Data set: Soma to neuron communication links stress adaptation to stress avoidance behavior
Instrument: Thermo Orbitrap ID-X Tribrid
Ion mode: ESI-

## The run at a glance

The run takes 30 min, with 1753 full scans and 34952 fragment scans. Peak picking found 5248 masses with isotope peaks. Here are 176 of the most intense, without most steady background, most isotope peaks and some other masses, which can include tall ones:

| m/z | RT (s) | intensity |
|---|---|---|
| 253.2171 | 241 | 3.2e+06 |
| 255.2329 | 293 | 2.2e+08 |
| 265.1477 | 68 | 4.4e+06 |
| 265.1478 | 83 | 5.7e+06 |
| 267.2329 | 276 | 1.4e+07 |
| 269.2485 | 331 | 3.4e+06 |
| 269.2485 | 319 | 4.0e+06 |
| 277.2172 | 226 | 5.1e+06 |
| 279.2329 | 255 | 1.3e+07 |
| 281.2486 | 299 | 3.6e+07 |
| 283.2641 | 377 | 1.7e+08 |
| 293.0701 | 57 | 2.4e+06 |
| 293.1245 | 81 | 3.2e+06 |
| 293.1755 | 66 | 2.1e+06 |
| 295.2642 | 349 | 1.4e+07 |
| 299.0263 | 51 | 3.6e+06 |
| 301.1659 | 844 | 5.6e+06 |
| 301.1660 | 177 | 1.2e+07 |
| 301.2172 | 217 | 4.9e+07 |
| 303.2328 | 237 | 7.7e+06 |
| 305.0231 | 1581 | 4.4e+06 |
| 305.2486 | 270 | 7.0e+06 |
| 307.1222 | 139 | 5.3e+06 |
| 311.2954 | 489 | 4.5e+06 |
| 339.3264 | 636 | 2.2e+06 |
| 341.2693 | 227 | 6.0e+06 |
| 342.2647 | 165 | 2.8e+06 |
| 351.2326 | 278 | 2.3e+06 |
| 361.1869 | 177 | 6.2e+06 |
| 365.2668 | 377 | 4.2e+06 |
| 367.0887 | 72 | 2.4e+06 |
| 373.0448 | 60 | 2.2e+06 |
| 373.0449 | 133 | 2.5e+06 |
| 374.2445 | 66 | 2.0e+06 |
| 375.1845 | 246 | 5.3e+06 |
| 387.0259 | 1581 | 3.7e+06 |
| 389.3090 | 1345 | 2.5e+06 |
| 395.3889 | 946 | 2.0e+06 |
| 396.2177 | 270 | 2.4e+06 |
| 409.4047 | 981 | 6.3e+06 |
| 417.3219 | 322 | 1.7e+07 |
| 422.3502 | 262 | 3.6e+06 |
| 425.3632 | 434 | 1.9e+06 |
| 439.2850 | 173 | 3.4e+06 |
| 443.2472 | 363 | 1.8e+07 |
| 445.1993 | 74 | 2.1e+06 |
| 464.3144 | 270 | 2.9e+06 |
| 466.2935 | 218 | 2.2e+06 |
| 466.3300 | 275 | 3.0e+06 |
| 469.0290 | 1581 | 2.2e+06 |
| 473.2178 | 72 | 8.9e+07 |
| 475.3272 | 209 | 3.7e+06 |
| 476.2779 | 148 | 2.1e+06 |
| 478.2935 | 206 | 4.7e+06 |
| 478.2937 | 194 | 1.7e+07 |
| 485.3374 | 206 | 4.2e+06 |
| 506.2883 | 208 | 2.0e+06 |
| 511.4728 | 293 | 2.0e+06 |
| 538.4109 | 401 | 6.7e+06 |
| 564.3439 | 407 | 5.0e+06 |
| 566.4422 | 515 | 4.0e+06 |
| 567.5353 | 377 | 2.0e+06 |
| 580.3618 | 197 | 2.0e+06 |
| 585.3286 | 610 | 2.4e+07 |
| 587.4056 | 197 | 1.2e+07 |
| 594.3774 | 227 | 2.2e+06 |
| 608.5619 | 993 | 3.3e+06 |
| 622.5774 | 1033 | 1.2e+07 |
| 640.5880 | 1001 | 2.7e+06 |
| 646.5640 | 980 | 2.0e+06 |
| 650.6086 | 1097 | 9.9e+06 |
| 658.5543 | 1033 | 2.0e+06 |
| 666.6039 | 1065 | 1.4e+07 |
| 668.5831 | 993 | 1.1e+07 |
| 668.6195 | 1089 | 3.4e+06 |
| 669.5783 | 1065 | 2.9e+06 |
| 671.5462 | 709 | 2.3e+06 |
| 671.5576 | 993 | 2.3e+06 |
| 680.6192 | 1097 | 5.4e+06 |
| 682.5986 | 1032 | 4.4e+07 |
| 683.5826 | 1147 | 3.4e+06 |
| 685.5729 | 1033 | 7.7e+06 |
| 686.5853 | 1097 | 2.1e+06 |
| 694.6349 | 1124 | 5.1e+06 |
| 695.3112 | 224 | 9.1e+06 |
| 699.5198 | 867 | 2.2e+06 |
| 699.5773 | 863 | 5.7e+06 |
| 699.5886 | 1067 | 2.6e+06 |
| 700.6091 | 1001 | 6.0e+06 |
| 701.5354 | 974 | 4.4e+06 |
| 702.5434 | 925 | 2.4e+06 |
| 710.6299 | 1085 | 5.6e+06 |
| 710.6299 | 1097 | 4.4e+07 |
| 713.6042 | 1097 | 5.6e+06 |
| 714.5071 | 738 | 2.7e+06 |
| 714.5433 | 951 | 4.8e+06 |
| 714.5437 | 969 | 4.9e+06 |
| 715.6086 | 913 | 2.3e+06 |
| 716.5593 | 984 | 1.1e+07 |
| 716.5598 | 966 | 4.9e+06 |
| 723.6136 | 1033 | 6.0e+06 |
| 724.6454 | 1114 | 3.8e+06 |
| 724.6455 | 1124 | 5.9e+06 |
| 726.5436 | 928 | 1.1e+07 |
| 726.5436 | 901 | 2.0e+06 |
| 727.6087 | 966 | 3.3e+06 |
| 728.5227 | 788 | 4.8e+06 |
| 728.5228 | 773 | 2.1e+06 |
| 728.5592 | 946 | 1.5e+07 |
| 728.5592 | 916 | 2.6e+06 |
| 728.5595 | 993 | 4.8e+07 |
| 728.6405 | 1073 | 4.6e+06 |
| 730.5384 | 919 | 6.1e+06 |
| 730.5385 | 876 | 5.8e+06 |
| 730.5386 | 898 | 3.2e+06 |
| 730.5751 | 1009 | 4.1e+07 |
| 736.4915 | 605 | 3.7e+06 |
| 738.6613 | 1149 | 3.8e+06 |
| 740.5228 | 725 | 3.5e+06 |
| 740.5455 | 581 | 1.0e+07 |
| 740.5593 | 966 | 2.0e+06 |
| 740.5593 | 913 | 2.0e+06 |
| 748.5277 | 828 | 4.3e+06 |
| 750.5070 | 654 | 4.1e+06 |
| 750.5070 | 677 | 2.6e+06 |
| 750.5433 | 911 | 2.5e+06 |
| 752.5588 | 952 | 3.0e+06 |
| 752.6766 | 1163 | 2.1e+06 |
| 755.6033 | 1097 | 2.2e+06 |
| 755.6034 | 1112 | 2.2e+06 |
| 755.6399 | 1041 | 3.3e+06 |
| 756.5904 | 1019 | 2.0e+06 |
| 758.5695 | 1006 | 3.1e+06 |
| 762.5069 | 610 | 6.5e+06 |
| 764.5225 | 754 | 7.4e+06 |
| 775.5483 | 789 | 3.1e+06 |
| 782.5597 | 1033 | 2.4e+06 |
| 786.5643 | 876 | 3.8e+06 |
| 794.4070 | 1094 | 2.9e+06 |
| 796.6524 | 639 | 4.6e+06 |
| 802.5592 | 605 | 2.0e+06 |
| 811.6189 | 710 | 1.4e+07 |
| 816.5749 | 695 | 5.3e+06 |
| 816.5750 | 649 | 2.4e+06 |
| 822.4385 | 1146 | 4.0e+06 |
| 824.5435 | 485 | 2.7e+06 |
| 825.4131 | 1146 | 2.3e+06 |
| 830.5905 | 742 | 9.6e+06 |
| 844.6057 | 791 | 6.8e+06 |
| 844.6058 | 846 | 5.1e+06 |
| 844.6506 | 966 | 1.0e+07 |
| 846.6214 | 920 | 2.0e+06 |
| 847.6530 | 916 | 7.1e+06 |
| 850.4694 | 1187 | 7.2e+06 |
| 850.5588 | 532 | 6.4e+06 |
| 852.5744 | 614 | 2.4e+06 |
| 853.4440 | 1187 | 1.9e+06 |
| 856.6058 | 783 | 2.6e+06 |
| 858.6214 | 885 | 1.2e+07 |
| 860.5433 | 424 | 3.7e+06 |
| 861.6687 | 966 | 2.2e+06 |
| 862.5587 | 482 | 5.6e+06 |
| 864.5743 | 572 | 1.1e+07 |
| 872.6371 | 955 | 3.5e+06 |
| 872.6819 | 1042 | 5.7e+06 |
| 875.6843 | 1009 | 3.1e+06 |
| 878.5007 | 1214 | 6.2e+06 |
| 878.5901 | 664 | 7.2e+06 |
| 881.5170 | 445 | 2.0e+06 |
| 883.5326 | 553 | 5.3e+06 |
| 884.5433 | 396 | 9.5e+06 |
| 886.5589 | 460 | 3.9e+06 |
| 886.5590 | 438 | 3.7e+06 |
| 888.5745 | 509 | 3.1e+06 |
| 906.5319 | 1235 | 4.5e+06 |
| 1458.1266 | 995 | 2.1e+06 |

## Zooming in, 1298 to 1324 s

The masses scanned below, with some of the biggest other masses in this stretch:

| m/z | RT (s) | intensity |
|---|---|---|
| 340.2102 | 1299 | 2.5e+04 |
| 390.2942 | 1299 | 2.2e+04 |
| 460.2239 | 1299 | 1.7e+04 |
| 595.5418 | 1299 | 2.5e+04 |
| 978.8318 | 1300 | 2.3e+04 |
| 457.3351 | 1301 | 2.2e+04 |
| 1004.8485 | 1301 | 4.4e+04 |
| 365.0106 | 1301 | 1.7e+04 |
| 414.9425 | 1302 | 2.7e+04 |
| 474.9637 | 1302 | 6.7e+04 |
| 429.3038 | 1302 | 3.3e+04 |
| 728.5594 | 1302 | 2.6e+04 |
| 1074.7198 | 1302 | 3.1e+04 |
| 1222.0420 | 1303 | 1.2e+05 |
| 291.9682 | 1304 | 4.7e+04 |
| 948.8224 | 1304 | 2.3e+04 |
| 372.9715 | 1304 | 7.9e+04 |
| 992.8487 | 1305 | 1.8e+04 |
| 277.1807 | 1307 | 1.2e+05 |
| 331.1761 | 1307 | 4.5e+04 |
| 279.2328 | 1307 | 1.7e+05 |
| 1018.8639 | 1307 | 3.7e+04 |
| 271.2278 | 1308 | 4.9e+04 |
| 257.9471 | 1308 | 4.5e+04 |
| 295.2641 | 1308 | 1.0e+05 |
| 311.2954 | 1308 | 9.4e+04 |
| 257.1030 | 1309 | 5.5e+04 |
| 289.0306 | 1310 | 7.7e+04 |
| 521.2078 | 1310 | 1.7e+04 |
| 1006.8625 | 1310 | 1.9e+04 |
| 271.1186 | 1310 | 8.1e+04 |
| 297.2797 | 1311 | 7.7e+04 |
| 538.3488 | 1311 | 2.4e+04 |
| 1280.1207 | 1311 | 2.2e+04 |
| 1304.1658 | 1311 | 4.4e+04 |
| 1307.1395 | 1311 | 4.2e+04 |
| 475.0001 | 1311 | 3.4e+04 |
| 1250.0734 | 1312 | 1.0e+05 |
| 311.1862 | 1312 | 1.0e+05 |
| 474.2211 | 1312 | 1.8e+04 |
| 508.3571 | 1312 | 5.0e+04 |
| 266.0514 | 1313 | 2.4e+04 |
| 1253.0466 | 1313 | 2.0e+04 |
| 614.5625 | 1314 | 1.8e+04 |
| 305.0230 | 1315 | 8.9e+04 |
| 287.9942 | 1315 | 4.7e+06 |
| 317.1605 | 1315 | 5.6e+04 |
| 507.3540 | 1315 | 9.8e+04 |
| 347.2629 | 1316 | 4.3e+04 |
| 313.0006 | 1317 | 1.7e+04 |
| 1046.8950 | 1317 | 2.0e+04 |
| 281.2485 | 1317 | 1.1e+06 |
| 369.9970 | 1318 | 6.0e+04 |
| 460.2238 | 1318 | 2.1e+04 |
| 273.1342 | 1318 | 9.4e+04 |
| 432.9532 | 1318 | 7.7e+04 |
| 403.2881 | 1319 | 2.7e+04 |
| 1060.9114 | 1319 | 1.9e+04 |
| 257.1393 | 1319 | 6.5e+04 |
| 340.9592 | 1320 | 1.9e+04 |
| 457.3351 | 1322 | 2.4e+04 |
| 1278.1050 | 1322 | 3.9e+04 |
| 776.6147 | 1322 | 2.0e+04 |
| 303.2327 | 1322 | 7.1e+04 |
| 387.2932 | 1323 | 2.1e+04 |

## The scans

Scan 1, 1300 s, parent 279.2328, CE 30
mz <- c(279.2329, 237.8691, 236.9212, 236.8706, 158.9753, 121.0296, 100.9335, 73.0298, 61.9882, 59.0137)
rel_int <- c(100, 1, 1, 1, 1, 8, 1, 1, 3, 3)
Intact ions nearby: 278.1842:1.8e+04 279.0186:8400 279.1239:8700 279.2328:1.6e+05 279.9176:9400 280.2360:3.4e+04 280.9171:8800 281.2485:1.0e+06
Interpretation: Composition C18H31O2-; not identified further.

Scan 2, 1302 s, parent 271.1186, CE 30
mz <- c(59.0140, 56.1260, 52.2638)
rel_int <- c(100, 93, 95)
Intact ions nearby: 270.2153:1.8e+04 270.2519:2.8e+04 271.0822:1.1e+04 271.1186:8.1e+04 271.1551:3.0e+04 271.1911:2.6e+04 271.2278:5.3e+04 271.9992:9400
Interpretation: Composition C13H19O6-; not identified further. This scan alone may not settle the call. The spectrum may be mixed.

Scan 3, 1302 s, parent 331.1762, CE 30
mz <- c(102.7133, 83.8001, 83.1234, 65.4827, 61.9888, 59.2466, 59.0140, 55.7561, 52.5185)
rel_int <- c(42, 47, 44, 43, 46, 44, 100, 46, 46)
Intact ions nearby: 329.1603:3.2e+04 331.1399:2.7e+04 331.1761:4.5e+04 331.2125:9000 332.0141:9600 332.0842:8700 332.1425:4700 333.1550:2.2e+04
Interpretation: Tentative composition C16H27O7-. This scan alone may not settle the call. Some main peaks are unassigned, so the spectrum may be mixed.

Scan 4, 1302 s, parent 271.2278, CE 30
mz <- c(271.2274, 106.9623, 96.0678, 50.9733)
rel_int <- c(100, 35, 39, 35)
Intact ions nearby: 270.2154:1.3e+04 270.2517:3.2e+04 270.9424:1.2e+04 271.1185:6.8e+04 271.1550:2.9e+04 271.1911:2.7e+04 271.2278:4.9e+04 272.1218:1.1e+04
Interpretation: Tentative composition C16H31O3-. Another ion of the same compound would help confirm this. Some main peaks are unassigned, so the spectrum may be mixed. The spectrum may be mixed.

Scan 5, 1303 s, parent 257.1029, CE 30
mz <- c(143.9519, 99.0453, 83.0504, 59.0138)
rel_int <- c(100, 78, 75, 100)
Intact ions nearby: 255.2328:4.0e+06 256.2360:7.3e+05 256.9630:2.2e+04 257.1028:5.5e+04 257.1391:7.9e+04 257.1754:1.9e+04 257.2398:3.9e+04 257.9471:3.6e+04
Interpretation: Tentative composition C12H17O6-. (p = 0.86) The spectrum may be mixed.
Candidates for C12H18O6 [M-H]-, with the chance of each: 0.06 8alpha-Acetoxy-5alpha-hydroxy-7-oxodecan-10-olide, CC(=O)OC1CC(C)OC(=O)CCC(O)CC1=O | 0.05 COC(=O)C1C(=O)CC(C)(O)C(C(=O)OC)C1C | 0.04 CC(=O)OC1C(=O)CC2(COC(C)(C)O2)CC1O | 0.85 other
Assigned peaks: m/z 59.0138 C2H3O2- | m/z 83.0504 C5H7O- | m/z 99.0453 C5H7O2-

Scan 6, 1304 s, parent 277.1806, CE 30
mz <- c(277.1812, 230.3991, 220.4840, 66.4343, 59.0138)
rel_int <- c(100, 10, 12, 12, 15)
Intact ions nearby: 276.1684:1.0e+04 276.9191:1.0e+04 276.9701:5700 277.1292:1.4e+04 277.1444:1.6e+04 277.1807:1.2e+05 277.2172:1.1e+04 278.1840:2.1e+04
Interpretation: Tentative composition C17H25O3-. This scan alone may not settle the call.

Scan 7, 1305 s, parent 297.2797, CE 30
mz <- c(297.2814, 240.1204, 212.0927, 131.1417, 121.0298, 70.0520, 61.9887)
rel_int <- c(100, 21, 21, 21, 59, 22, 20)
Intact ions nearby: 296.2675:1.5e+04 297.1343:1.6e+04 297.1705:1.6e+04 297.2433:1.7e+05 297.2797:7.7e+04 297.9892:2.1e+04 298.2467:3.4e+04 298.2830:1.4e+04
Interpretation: Tentative composition C19H37O2-. The spectrum may be mixed.

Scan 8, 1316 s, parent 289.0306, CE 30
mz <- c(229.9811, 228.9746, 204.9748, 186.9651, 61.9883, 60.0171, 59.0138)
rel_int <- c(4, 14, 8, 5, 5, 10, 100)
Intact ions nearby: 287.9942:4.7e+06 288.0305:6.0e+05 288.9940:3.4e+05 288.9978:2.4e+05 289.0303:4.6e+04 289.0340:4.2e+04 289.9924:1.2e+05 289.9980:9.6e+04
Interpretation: Formula: undetermined. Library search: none. The spectrum may be mixed.

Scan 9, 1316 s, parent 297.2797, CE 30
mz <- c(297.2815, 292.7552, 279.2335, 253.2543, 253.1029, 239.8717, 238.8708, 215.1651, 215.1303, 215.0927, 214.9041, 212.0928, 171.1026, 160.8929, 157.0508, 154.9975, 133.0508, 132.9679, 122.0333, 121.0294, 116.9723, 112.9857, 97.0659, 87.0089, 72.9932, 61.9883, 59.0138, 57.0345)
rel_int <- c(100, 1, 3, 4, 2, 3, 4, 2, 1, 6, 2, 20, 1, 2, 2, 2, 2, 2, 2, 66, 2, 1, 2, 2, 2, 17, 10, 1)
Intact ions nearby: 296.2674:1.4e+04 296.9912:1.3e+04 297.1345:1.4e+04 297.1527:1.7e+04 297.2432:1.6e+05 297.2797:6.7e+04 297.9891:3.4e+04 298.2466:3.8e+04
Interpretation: Composition C19H37O2-; not identified further. The spectrum may be mixed.

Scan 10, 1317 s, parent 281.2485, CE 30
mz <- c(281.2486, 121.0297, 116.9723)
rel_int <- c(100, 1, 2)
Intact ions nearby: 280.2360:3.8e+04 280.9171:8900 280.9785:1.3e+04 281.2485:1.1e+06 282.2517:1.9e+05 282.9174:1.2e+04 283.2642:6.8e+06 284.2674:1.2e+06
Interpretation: Tentative composition C18H33O2-. This scan alone may not settle the call.

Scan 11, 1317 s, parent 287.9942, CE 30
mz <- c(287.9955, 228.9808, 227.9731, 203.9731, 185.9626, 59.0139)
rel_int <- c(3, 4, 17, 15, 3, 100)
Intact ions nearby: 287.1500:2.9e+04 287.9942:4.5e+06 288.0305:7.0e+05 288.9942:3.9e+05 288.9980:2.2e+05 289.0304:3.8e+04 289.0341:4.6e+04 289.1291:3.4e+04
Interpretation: Mass differences fit C2H4O2 to 227.9731. Tentative formulas, best first: C8H8N3O5P2-, score 0.67; C6H11NO8PS-, score 0.14. Top candidate: [M-H]- of C8H9N3O5P2. If C8H8N3O5P2-: fragment formulas: 227.9731 C6H4N3O3P2-, 203.9731 C4H4N3O3P2-, 59.0139 C2H3O2-. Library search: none.

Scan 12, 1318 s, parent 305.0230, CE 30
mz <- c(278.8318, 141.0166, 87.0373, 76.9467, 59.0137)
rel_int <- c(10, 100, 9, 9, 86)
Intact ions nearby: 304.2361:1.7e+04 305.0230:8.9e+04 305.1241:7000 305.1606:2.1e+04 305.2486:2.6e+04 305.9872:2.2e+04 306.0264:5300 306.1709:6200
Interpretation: Likely salt cluster ion: C8H12O8Na3-. This scan alone may not settle the call. (p = 0.95)

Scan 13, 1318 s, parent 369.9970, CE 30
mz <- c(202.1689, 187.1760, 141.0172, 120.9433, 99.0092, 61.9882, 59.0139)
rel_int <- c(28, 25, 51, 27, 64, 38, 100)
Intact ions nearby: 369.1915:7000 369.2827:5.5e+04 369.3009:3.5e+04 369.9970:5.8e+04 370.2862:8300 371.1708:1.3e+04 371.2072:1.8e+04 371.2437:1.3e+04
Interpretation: Formula: undetermined. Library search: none. The spectrum may be mixed.

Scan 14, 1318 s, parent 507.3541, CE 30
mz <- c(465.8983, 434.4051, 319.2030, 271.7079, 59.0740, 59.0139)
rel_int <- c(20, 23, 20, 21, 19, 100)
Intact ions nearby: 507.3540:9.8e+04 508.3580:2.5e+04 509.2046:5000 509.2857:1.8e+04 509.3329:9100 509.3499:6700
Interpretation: Tentative formulas, best first: C27H47N4O5-, score 0.24. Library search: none.

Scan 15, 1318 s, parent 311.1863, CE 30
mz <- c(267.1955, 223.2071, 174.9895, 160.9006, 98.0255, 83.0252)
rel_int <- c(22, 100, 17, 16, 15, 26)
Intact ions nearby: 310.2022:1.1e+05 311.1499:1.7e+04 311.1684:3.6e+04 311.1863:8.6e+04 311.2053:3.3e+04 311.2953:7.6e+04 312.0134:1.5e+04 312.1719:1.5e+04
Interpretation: Composition C17H27O5-; not identified further. This scan alone may not settle the call. (p = 0.93) The spectrum may be mixed.
Assigned peaks: m/z 223.2071 C15H27O- loss of C2O4 | m/z 267.1955 C16H27O3- loss of CO2

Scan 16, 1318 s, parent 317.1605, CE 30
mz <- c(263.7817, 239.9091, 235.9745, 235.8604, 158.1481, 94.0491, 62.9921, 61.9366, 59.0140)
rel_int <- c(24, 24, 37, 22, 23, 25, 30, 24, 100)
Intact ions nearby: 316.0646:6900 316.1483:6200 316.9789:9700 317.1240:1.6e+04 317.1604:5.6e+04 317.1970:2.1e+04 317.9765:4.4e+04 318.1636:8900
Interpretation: Tentative composition C15H25O7-. This scan alone may not settle the call. Some main peaks are unassigned, so the spectrum may be mixed.

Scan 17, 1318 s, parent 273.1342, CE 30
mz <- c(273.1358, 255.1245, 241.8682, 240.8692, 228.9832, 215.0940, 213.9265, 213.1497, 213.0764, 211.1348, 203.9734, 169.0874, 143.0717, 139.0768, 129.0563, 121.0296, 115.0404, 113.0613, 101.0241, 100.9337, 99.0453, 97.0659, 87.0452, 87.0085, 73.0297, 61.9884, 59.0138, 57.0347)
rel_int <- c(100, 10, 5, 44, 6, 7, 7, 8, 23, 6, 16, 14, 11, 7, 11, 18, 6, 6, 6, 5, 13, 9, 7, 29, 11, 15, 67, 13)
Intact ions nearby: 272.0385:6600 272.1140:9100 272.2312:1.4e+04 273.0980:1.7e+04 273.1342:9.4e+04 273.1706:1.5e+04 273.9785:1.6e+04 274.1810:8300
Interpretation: Tentative composition C13H21O6-. (p = 0.75).
Assigned peaks: m/z 57.0347 C3H5O- | m/z 59.0138 C2H3O2- | m/z 73.0297 C3H5O2- | m/z 87.0085 C3H3O3- | m/z 87.0452 C4H7O2- | m/z 97.0659 C6H9O- | m/z 99.0453 C5H7O2- | m/z 101.0241 C4H5O3- | m/z 113.0613 C6H9O2- | m/z 115.0404 C5H7O3- | m/z 121.0296 C7H5O2- | m/z 129.0563 C6H9O3- | m/z 139.0768 C8H11O2- | m/z 143.0717 C7H11O3- | m/z 169.0874 C9H13O3- | m/z 211.1348 C12H19O3- loss of CH2O3 | m/z 213.0764 C10H13O5- loss of C3H8O | m/z 255.1245 C13H19O5- loss of H2O | m/z 273.1358 precursor

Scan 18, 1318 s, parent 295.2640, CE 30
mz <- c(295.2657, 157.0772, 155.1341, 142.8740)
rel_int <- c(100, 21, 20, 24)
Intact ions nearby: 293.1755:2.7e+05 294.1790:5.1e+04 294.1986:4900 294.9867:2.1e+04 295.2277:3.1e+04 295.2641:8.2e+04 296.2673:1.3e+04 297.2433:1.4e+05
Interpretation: Tentative composition C19H35O2-. This scan alone may not settle the call.

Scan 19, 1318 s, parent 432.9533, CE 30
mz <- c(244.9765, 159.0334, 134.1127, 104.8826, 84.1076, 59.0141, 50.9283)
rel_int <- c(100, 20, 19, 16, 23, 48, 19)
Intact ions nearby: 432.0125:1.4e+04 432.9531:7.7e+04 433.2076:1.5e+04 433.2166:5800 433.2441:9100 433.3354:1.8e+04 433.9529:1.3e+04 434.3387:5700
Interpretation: Likely inorganic or metal-containing ion. This scan alone may not settle the call. (p = 0.78)

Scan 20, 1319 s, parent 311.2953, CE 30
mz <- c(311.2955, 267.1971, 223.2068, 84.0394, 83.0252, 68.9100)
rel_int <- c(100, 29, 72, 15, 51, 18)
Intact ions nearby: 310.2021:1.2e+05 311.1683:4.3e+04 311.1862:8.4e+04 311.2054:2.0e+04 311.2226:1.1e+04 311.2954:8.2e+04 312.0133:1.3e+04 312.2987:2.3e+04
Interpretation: Tentative composition C20H39O2-. The spectrum may be mixed.

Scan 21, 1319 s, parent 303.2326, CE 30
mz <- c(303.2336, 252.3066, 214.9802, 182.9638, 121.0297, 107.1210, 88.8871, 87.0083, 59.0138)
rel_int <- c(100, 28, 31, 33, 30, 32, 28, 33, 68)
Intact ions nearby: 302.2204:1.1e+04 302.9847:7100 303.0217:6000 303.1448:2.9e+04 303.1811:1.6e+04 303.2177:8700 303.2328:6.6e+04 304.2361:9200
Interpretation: Tentative composition C20H31O2-. The spectrum may be mixed.

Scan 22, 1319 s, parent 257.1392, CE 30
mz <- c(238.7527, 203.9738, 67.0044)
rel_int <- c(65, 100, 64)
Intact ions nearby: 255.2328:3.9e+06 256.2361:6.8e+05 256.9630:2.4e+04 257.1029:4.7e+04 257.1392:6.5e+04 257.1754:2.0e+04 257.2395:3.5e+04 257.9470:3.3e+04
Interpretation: Tentative composition C13H21O5-. Another ion of the same compound would help confirm this. The spectrum may be mixed.

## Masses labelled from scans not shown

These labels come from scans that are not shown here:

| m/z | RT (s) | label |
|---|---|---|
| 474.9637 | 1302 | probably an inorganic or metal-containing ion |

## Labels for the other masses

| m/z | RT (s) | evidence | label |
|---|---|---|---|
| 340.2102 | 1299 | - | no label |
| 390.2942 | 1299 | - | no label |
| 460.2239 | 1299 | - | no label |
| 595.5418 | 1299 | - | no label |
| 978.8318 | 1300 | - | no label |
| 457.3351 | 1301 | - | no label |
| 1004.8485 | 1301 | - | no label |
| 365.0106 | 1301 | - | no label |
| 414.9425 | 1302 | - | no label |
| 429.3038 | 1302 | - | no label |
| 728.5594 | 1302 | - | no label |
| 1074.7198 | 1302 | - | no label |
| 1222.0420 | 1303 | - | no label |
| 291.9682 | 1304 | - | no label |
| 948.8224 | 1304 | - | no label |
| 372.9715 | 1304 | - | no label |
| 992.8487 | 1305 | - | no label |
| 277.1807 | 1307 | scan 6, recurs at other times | tentatively C17H25O3- (perhaps background, or a peak's tail) |
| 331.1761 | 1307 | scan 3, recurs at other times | tentatively C16H27O7- (the spectrum may be mixed) (perhaps background, or a peak's tail) |
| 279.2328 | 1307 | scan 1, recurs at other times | probably C18H31O2- (perhaps background, or a peak's tail) |
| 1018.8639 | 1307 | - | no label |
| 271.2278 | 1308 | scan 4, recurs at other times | tentatively C16H31O3- (the spectrum may be mixed) (perhaps background, or a peak's tail) |
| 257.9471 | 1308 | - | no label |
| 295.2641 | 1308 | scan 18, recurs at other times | tentatively C19H35O2- (perhaps background, or a peak's tail) |
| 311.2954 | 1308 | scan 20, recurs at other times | tentatively C20H39O2- (the spectrum may be mixed) (perhaps background, or a peak's tail) |
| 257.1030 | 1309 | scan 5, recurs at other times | tentatively C12H17O6- (the spectrum may be mixed) (perhaps background, or a peak's tail) |
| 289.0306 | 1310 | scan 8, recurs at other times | no label (perhaps background, or a peak's tail) |
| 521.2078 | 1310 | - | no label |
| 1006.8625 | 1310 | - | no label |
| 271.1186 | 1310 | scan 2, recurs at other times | probably C13H19O6- (the spectrum may be mixed) (perhaps background, or a peak's tail) |
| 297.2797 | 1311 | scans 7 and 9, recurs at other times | tentatively C19H37O2- (the spectrum may be mixed) (perhaps background, or a peak's tail) |
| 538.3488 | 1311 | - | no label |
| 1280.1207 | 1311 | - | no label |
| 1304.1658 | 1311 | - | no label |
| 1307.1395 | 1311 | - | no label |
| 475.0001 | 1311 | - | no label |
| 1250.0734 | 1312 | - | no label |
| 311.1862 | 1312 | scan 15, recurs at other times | probably C17H27O5- (the spectrum may be mixed) (perhaps background, or a peak's tail) |
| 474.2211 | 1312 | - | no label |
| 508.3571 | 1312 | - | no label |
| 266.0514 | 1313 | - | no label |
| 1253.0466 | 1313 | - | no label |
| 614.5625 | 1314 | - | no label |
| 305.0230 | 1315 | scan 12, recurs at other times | probably a salt cluster ion (perhaps background, or a peak's tail) |
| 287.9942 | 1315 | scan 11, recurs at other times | no label (perhaps background, or a peak's tail) |
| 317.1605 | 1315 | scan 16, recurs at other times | tentatively C15H25O7- (the spectrum may be mixed) (perhaps background, or a peak's tail) |
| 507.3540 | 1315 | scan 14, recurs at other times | no label (perhaps background, or a peak's tail) |
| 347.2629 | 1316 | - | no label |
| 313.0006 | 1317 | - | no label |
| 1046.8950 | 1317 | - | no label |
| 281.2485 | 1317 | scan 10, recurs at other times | tentatively C18H33O2- (perhaps background, or a peak's tail) |
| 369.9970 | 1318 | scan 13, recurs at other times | no label (perhaps background, or a peak's tail) |
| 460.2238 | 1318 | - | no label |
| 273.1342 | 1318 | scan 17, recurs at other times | tentatively C13H21O6- (perhaps background, or a peak's tail) |
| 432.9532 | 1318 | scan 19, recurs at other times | probably an inorganic or metal-containing ion (perhaps background, or a peak's tail) |
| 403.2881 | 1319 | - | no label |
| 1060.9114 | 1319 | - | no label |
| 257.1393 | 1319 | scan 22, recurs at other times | tentatively C13H21O5- (the spectrum may be mixed) (perhaps background, or a peak's tail) |
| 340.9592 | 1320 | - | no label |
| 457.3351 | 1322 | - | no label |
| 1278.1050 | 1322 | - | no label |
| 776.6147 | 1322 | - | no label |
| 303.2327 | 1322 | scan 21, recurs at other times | tentatively C20H31O2- (the spectrum may be mixed) (perhaps background, or a peak's tail) |
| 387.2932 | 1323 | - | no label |